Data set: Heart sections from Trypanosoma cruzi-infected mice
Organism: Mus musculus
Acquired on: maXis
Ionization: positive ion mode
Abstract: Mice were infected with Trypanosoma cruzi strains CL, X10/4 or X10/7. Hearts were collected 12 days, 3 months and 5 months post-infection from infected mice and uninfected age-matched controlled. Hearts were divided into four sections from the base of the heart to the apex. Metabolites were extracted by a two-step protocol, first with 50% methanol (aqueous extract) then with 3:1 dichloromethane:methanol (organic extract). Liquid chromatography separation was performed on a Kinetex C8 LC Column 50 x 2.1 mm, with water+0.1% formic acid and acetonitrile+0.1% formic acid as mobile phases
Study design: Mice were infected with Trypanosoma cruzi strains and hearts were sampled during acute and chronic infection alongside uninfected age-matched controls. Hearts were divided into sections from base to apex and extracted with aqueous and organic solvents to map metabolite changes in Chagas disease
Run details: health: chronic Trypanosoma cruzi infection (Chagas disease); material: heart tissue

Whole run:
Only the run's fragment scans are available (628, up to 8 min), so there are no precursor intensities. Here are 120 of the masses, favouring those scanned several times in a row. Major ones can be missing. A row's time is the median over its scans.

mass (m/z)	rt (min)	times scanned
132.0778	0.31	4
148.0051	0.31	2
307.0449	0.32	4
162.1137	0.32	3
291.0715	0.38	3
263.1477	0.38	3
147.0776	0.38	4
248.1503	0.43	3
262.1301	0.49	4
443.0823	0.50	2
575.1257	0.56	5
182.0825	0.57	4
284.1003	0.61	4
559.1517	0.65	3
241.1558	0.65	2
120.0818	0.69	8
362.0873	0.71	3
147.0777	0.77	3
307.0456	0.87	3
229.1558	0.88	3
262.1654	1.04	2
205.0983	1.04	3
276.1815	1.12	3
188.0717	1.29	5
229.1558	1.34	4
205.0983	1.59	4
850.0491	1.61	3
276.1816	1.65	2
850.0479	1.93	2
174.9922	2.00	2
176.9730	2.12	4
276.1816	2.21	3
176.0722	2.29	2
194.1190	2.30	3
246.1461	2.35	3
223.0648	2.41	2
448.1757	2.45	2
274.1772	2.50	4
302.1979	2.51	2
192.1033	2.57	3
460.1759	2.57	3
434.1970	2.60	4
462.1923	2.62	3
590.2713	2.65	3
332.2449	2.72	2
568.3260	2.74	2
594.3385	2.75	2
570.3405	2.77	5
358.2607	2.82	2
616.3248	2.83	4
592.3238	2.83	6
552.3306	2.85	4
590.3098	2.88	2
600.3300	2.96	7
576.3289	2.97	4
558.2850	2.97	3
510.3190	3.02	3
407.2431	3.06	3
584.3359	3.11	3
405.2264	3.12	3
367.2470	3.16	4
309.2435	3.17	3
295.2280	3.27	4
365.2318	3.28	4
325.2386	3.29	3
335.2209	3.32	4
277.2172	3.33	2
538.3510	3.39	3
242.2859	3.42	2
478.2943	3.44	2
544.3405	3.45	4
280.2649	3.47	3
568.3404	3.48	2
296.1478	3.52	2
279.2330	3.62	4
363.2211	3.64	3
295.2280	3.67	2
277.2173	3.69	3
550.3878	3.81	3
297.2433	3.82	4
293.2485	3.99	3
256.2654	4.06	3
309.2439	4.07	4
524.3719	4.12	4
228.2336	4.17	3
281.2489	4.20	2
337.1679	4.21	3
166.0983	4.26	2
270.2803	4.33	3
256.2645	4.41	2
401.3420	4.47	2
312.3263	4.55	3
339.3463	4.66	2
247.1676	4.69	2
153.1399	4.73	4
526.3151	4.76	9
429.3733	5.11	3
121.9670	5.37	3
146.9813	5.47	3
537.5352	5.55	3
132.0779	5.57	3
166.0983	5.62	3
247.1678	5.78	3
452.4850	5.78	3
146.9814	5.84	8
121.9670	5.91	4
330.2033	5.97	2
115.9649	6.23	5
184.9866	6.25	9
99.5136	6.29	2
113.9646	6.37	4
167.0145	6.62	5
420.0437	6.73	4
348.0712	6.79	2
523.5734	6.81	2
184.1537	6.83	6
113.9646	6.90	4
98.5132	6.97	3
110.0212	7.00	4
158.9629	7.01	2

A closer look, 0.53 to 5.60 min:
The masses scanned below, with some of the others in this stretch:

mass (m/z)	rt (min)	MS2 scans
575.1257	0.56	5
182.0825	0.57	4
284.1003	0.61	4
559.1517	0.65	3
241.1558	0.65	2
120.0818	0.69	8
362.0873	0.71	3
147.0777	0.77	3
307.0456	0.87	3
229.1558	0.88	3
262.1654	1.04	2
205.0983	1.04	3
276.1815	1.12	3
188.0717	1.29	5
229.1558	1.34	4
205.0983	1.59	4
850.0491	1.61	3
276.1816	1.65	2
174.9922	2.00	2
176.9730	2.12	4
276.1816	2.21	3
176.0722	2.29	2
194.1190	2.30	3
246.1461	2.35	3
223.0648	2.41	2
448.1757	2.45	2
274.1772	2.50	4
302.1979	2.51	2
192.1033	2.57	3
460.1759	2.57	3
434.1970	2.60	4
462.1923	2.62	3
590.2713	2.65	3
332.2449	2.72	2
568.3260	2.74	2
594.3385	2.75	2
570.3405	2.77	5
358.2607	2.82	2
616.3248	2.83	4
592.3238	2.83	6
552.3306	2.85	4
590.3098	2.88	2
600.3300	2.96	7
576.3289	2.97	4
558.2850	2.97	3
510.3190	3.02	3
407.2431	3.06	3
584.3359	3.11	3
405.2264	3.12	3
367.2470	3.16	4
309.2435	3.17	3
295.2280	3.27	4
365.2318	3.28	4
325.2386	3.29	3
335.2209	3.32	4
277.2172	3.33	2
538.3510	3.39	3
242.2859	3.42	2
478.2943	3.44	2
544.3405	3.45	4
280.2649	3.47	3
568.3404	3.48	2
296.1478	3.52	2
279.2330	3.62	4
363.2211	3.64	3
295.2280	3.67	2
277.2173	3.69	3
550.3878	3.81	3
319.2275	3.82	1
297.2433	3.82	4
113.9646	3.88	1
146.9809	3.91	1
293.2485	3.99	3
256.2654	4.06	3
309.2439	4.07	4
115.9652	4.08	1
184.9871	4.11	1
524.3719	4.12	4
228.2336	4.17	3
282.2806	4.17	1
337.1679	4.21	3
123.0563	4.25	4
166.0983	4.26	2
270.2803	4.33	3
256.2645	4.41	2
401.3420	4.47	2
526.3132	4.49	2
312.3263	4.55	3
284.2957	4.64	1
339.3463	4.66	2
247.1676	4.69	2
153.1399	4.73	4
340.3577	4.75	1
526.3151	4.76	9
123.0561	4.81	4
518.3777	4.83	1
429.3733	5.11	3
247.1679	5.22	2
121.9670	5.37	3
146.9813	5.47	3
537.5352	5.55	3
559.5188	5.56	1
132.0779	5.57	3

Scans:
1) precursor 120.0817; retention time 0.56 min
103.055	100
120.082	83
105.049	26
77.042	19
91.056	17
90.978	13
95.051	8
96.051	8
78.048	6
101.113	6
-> Composition C8H10N+; not identified further. A better scan would help confirm this.
Assigned peaks:
91.056 C7H7+ loss of CH3N
103.055 C8H7+ loss of NH3
120.082 precursor

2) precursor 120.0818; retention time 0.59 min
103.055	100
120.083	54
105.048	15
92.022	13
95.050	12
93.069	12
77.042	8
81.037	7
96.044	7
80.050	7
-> Composition C8H10N+; not identified further. A better scan would help confirm this.
Assigned peaks:
80.050 C5H6N+ loss of C3H4
103.055 C8H7+ loss of NH3
120.083 precursor

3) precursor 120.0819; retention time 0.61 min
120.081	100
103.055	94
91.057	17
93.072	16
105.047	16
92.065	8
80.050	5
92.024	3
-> Best ion formula, uncertain: C8H10N+. A better scan would help confirm this.
Assigned peaks:
80.050 C5H6N+ loss of C3H4
103.055 C8H7+ loss of NH3
120.081 precursor

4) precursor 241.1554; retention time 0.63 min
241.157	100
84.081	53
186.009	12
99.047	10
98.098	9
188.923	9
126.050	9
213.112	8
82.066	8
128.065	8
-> Likely formula C12H20N2O3 ([M+H]+, ion C12H21N2O3+).
Assigned peaks:
82.066 C5H8N+
84.081 C5H10N+
98.098 C6H12N+
241.157 precursor

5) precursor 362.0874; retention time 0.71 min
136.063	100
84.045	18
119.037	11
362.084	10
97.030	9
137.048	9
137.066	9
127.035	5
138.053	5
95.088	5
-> Likely formula C11H16N5O7P ([M+H]+, ion C11H17N5O7P+). A better scan would help confirm this.
Assigned peaks:
84.045 C4H6NO+
97.030 C5H5O2+
136.063 C5H6N5+
Candidates for C11H16N5O7P [M+H]+, with the chance of each:
COP(=O)(O)OCC1OC(n2cnc3c(N)ncnc32)C(O)C1O 0.16
2'-O-methyladenosine 5'-monophosphate, COC1C(O)C(COP(=O)(O)O)OC1n1cnc2c(N)ncnc21 0.06
COC1C(COP(=O)(O)O)OC(n2cnc3c(N)ncnc32)C1O 0.06
none of these 0.72

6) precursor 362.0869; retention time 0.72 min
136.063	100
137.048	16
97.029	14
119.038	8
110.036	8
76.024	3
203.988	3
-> Likely formula C11H16N5O7P ([M+H]+, ion C11H17N5O7P+).
Assigned peaks:
97.029 C5H5O2+
110.036 C4H4N3O+
136.063 C5H6N5+

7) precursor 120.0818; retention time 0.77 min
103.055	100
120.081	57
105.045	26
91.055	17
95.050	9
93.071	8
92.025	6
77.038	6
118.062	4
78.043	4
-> Best ion formula, uncertain: C8H10N+. A better scan would help confirm this.
Assigned peaks:
77.038 C6H5+ loss of C2H5N
91.055 C7H7+ loss of CH3N
93.071 C7H9+ loss of HCN
103.055 C8H7+ loss of NH3
120.081 precursor

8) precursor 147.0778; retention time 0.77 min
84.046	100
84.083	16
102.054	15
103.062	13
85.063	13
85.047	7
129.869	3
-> [M+H]+ of C5H10N2O3; best candidate, uncertain: Glutamine, NC(=O)CCC(N)C(=O)O. A better scan would help confirm this.
Assigned peaks:
84.046 C4H6NO+ loss of CH5NO2
Candidates for C5H10N2O3 [M+H]+, with the chance of each:
Glutamine, NC(=O)CCC(N)C(=O)O 0.59
none of these 0.41

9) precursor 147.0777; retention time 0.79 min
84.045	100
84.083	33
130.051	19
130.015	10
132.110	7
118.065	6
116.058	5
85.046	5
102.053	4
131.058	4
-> Likely Glutamine, NC(=O)CCC(N)C(=O)O (C5H10N2O3, [M+H]+). Likely class: Carboxylic acids and derivatives.
Assigned peaks:
84.045 C4H6NO+ loss of CH5NO2
130.051 C5H8NO3+ loss of NH3
Candidates for C5H10N2O3 [M+H]+, with the chance of each:
Glutamine, NC(=O)CCC(N)C(=O)O 0.87
none of these 0.13

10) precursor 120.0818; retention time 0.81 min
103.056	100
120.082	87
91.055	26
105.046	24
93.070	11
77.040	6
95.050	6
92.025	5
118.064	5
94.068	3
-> Composition C8H10N+; not identified further. A better scan would help confirm this.
Assigned peaks:
77.040 C6H5+ loss of C2H5N
91.055 C7H7+ loss of CH3N
93.070 C7H9+ loss of HCN
103.056 C8H7+ loss of NH3
120.082 precursor

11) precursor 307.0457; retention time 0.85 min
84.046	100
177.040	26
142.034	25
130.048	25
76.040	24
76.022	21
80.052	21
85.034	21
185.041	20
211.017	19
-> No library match. No confident formula. Low-mass fragments fit 84.046 C4H6NO+, 76.040 C2H6NO2+. Often a marker: 84.046 (glutamate or glutamine fragment); isomers are possible.

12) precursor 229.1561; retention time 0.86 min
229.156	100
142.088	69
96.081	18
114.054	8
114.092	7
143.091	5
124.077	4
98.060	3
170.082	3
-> [M]+ of C11H21N2O3; best candidate, uncertain: Tmap, CC(C(=O)N1CCCC1C(=O)[O-])[N+](C)(C)C.
Assigned peaks:
96.081 C6H10N+
98.060 C5H8NO+
114.092 C6H12NO+
124.077 C7H10NO+
142.088 C7H12NO2+ loss of C4H9NO
170.082 C8H12NO3+ loss of C3H9N
229.156 precursor
Candidates, with the chance of each:
Tmap, CC(C(=O)N1CCCC1C(=O)[O-])[N+](C)(C)C as [M]+ 0.69
C[N+](C)(C)CCC(=O)N1CCCC1C(=O)O as [M]+ (in silico) 0.03
none of these 0.28

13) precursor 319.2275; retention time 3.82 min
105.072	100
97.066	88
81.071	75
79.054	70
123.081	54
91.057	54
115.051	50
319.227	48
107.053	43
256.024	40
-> Composition C20H31O3+; not identified further.

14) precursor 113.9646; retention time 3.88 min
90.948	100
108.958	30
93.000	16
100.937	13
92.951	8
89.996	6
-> Probably not a sample metabolite as such: iron adduct ion, FeC2H4NO+.

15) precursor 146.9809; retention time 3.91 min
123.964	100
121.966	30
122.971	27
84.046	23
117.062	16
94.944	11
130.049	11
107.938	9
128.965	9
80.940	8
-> Likely inorganic or metal-containing ion. A better scan would help confirm this.

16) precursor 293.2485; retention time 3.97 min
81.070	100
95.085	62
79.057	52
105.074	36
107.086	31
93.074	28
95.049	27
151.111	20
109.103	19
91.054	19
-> Likely formula C19H32O2 ([M+H]+, ion C19H33O2+). A better scan would help confirm this.
Assigned peaks:
81.070 C6H9+
91.054 C7H7+
95.049 C6H7O+
95.085 C7H11+
107.086 C8H11+
109.103 C8H13+

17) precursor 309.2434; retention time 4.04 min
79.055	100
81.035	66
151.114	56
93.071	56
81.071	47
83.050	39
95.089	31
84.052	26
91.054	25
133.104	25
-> Composition C19H33O3+; not identified further.

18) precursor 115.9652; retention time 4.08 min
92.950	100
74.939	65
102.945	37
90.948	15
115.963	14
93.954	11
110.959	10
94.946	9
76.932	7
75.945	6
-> Likely inorganic or metal-containing ion.

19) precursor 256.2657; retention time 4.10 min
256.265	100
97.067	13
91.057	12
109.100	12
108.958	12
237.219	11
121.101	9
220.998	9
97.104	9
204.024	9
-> Best ion formula, uncertain: C16H34NO+. A better scan would help confirm this.

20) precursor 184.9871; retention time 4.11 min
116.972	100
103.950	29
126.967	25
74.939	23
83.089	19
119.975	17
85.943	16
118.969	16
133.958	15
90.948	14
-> Likely inorganic or metal-containing ion. A better scan would help confirm this.

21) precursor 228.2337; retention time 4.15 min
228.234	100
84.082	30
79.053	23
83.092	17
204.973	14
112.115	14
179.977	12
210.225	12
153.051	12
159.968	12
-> Best ion formula, uncertain: C14H30NO+.

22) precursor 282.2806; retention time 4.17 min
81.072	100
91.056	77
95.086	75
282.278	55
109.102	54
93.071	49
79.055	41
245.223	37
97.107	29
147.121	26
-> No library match. No confident formula. Low-mass fragments fit 109.102 C8H13+, 95.086 C7H11+, 79.055 C6H7+.

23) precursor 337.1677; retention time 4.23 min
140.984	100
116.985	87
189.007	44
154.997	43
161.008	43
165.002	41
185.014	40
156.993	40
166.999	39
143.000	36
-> Likely metal adduct ion. A better scan would help confirm this.

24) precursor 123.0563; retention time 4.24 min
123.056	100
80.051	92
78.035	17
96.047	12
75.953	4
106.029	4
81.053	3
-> Likely Nicotinamide, NC(=O)c1cccnc1 (C6H6N2O, [M+H]+).
Assigned peaks:
78.035 C5H4N+ loss of CH3NO
80.051 C5H6N+ loss of HNCO
106.029 C6H4NO+ loss of NH3
123.056 precursor
Candidates for C6H6N2O [M+H]+, with the chance of each:
Nicotinamide, NC(=O)c1cccnc1 0.90
none of these 0.10

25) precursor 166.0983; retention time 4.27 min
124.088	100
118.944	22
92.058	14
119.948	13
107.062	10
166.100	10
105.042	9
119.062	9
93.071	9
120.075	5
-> Likely formula C8H11N3O ([M+H]+, ion C8H12N3O+). A better scan would help confirm this.
Assigned peaks:
93.071 C7H9+ loss of CH3N3O
107.062 C6H7N2+ loss of C2H5NO
119.062 C7H7N2+ loss of CH5NO
124.088 C6H10N3+ loss of C2H2O
166.100 precursor
Candidates for C8H11N3O [M+H]+, with the chance of each:
N-(4,6-dimethylpyrimidin-2-yl)acetamide, CC(=O)Nc1nc(C)cc(C)n1 0.15
none of these 0.85

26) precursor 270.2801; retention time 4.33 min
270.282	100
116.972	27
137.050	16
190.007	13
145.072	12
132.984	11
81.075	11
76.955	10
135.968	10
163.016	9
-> Best ion formula, uncertain: C17H36NO+.

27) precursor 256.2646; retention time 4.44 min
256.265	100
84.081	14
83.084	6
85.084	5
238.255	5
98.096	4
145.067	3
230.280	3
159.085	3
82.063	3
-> Likely formula C16H33NO ([M+H]+, ion C16H34NO+).

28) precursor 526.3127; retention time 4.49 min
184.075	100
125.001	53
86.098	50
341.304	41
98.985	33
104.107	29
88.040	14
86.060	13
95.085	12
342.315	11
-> Likely the lipid LPS 18:0 (C24H48NO9P, [M+H]+).
Assigned peaks:
86.060 C4H8NO+
86.098 C5H12N+
88.040 C3H6NO2+
98.985 H4O4P+
104.107 C5H14NO+
125.001 C2H6O4P+
184.075 C5H15NO4P+

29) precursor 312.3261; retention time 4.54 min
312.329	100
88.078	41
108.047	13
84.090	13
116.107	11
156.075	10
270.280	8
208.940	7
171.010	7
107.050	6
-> Best ion formula, uncertain: C20H42NO+. A better scan would help confirm this.

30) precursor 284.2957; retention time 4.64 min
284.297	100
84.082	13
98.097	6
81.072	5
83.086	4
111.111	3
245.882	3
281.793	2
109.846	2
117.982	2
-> Likely formula C18H37NO ([M+H]+, ion C18H38NO+).

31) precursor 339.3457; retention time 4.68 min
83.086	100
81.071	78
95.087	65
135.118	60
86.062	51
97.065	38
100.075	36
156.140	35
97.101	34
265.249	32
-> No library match. No confident formula. Low-mass fragments fit 135.118 C10H15+, 97.101 C7H13+, 95.087 C7H11+, 83.086 C6H11+, 81.071 C6H9+.

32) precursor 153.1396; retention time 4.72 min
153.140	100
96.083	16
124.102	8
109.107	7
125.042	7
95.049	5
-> Best ion formula, uncertain: C9H17N2+. A better scan would help confirm this.

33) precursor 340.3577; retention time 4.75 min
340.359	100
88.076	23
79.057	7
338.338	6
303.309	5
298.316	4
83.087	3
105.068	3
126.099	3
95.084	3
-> Best ion formula, uncertain: C22H46NO+.

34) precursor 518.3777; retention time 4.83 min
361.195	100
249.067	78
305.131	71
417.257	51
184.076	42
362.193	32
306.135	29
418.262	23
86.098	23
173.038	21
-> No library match. No confident formula. Low-mass fragments fit 86.098 C5H12N+.

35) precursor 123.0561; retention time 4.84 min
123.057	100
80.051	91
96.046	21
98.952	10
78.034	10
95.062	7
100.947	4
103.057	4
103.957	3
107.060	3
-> Likely Nicotinamide, NC(=O)c1cccnc1 (C6H6N2O, [M+H]+).
Assigned peaks:
78.034 C5H4N+ loss of CH3NO
80.051 C5H6N+ loss of HNCO
95.062 C5H7N2+ loss of CO
96.046 C5H6NO+ loss of HCN
123.057 precursor
Candidates for C6H6N2O [M+H]+, with the chance of each:
Nicotinamide, NC(=O)c1cccnc1 0.87
none of these 0.13

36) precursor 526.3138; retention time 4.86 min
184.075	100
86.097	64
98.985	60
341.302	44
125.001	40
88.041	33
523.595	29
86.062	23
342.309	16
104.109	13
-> Likely the lipid LPS 18:0 (C24H48NO9P, [M+H]+).
Assigned peaks:
86.097 C5H12N+
98.985 H4O4P+
125.001 C2H6O4P+
184.075 C5H15NO4P+

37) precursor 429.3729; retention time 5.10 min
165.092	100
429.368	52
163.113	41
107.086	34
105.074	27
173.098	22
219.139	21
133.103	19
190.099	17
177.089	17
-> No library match. Tentative formulas, best first: C29H49O2+ 0.72. If C29H49O2+: assigned product ions: 219.139 C14H19O2+, 173.098 C12H13O+, 165.092 C10H13O2+, 163.113 C11H15O+, 133.103 C10H13+, 107.086 C8H11+.

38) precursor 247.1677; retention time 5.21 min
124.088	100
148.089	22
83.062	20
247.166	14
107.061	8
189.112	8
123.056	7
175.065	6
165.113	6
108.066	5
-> Best ion formula, uncertain: C12H19N6+. A better scan would help confirm this.
Assigned peaks:
83.062 C4H7N2+
107.061 C6H7N2+
124.088 C6H10N3+
247.166 precursor

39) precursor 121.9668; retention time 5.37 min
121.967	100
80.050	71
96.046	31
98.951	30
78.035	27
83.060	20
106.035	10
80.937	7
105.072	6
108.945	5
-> Likely inorganic or metal-containing ion. A better scan would help confirm this.

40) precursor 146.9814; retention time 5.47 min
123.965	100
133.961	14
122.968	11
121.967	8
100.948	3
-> Likely inorganic or metal-containing ion.

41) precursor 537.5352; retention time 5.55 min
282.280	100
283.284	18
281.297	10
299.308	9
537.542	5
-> Tentatively N-[2-(hexadecanoylamino)ethyl]hexadecanamide, CCCCCCCCCCCCCCCC(=O)NCCNC(=O)CCCCCCCCCCCCCCC or a related isomer (C34H68N2O2, [M+H]+).
Assigned peaks:
281.297 C18H37N2+
282.280 C18H36NO+
299.308 C18H39N2O+
537.542 precursor

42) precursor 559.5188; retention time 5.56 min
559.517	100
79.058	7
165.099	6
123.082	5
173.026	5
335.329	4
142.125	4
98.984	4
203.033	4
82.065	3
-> Appears at about the same time as scan 41, and together they fit one molecule, C34H68N2O2, as [M+H]+ there and [M+Na]+ here. That would make the ion C34H68N2NaO2+.

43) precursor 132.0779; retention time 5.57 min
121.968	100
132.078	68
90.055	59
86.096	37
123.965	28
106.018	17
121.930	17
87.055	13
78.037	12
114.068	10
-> Best ion formula, uncertain: C4H10N3O2+. A better scan would help confirm this. Much of the strong signal is not assigned to this ion.

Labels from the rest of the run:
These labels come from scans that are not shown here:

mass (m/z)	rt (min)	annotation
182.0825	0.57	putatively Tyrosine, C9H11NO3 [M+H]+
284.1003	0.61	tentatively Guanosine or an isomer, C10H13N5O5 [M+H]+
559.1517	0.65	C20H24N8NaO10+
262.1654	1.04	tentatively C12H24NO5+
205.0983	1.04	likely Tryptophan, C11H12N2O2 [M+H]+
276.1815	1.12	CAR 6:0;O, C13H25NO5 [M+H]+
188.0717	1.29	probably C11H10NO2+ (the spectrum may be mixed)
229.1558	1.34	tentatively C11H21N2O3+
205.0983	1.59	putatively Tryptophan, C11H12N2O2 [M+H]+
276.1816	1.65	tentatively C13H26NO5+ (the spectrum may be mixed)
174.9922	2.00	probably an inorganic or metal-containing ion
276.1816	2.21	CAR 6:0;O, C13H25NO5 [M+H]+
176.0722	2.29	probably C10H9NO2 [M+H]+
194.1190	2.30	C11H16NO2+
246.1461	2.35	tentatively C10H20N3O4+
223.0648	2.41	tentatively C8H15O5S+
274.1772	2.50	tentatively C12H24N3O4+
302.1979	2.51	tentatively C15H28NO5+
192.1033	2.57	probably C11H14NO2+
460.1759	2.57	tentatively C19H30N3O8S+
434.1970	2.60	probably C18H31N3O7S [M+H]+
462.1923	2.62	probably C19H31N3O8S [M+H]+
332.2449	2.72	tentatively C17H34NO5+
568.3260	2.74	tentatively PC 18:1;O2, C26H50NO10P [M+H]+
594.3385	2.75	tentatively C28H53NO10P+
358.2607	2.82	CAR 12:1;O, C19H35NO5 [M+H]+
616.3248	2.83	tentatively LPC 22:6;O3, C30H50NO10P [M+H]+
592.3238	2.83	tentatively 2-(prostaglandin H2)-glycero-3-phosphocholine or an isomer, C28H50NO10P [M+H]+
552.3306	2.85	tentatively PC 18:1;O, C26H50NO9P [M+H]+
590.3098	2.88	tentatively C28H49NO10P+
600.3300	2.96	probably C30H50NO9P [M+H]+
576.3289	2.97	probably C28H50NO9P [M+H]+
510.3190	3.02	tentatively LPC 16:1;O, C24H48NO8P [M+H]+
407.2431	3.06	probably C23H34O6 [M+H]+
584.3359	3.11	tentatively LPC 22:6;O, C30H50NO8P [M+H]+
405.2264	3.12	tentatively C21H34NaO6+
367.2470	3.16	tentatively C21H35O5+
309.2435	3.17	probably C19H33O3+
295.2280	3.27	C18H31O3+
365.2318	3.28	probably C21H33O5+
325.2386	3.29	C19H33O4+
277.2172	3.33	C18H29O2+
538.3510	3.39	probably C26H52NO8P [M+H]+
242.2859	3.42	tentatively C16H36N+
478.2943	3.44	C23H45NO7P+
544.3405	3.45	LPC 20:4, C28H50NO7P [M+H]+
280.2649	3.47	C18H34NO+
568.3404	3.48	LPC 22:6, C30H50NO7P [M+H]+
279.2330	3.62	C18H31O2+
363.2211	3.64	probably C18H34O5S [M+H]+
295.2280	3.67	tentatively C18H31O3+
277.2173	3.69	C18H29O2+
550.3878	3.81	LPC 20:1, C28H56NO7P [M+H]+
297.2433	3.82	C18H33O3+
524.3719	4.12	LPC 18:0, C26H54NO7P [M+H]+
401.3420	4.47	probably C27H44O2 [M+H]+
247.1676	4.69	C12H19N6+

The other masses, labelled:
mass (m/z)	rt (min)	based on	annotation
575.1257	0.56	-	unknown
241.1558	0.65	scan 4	probably C12H20N2O3 [M+H]+
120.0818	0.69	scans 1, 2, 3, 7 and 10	probably C8H10N+
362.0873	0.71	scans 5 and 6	probably C11H16N5O7P [M+H]+
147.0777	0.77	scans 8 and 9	likely Glutamine, C5H10N2O3 [M+H]+
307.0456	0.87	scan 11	unknown
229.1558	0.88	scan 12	tentatively Tmap, C11H21N2O3 [M]+
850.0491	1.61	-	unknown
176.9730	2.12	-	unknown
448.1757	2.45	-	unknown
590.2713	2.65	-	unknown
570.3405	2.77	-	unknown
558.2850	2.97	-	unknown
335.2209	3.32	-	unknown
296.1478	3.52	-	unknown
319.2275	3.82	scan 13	probably C20H31O3+
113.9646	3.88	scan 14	probably an iron adduct ion
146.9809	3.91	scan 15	probably an inorganic or metal-containing ion
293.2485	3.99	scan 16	probably C19H32O2 [M+H]+
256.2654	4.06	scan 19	tentatively C16H34NO+
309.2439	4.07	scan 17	probably C19H33O3+
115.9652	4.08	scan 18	probably an inorganic or metal-containing ion
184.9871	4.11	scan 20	probably an inorganic or metal-containing ion
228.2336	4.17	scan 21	tentatively C14H30NO+
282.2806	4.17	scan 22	unknown
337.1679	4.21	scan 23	probably a metal adduct ion
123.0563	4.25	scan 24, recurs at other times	likely Nicotinamide, C6H6N2O [M+H]+ (perhaps background, or a peak's tail)
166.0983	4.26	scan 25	probably C8H11N3O [M+H]+
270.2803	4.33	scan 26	tentatively C17H36NO+
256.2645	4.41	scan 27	probably C16H33NO [M+H]+
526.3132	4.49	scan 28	likely LPS 18:0, C24H48NO9P [M+H]+
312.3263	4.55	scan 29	tentatively C20H42NO+
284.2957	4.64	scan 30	probably C18H37NO [M+H]+
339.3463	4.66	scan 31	unknown
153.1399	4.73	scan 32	tentatively C9H17N2+
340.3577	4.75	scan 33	tentatively C22H46NO+
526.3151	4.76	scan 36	likely LPS 18:0, C24H48NO9P [M+H]+
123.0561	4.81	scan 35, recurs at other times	likely Nicotinamide, C6H6N2O [M+H]+ (perhaps background, or a peak's tail)
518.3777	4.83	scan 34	unknown
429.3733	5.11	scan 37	unknown
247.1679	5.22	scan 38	tentatively C12H19N6+
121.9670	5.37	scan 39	probably an inorganic or metal-containing ion
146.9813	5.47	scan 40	probably an inorganic or metal-containing ion
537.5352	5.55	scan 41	tentatively N-[2-(hexadecanoylamino)ethyl]hexadecanamide or an isomer, C34H68N2O2 [M+H]+, usually a lab contaminant
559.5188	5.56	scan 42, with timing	probably [M+Na]+ of the molecule that gives 537.5352 (tentatively N-[2-(hexadecanoylamino)ethyl]hexadecanamide or an isomer), usually a lab contaminant
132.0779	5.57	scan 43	tentatively C4H10N3O2+ (the spectrum may be mixed)

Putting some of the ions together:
- At 5.55 min, 2 masses probably come from one molecule, tentatively N-[2-(hexadecanoylamino)ethyl]hexadecanamide or an isomer (C34H68N2O2), usually a lab contaminant: 537.5352 [M+H]+ and 559.5188 [M+Na]+.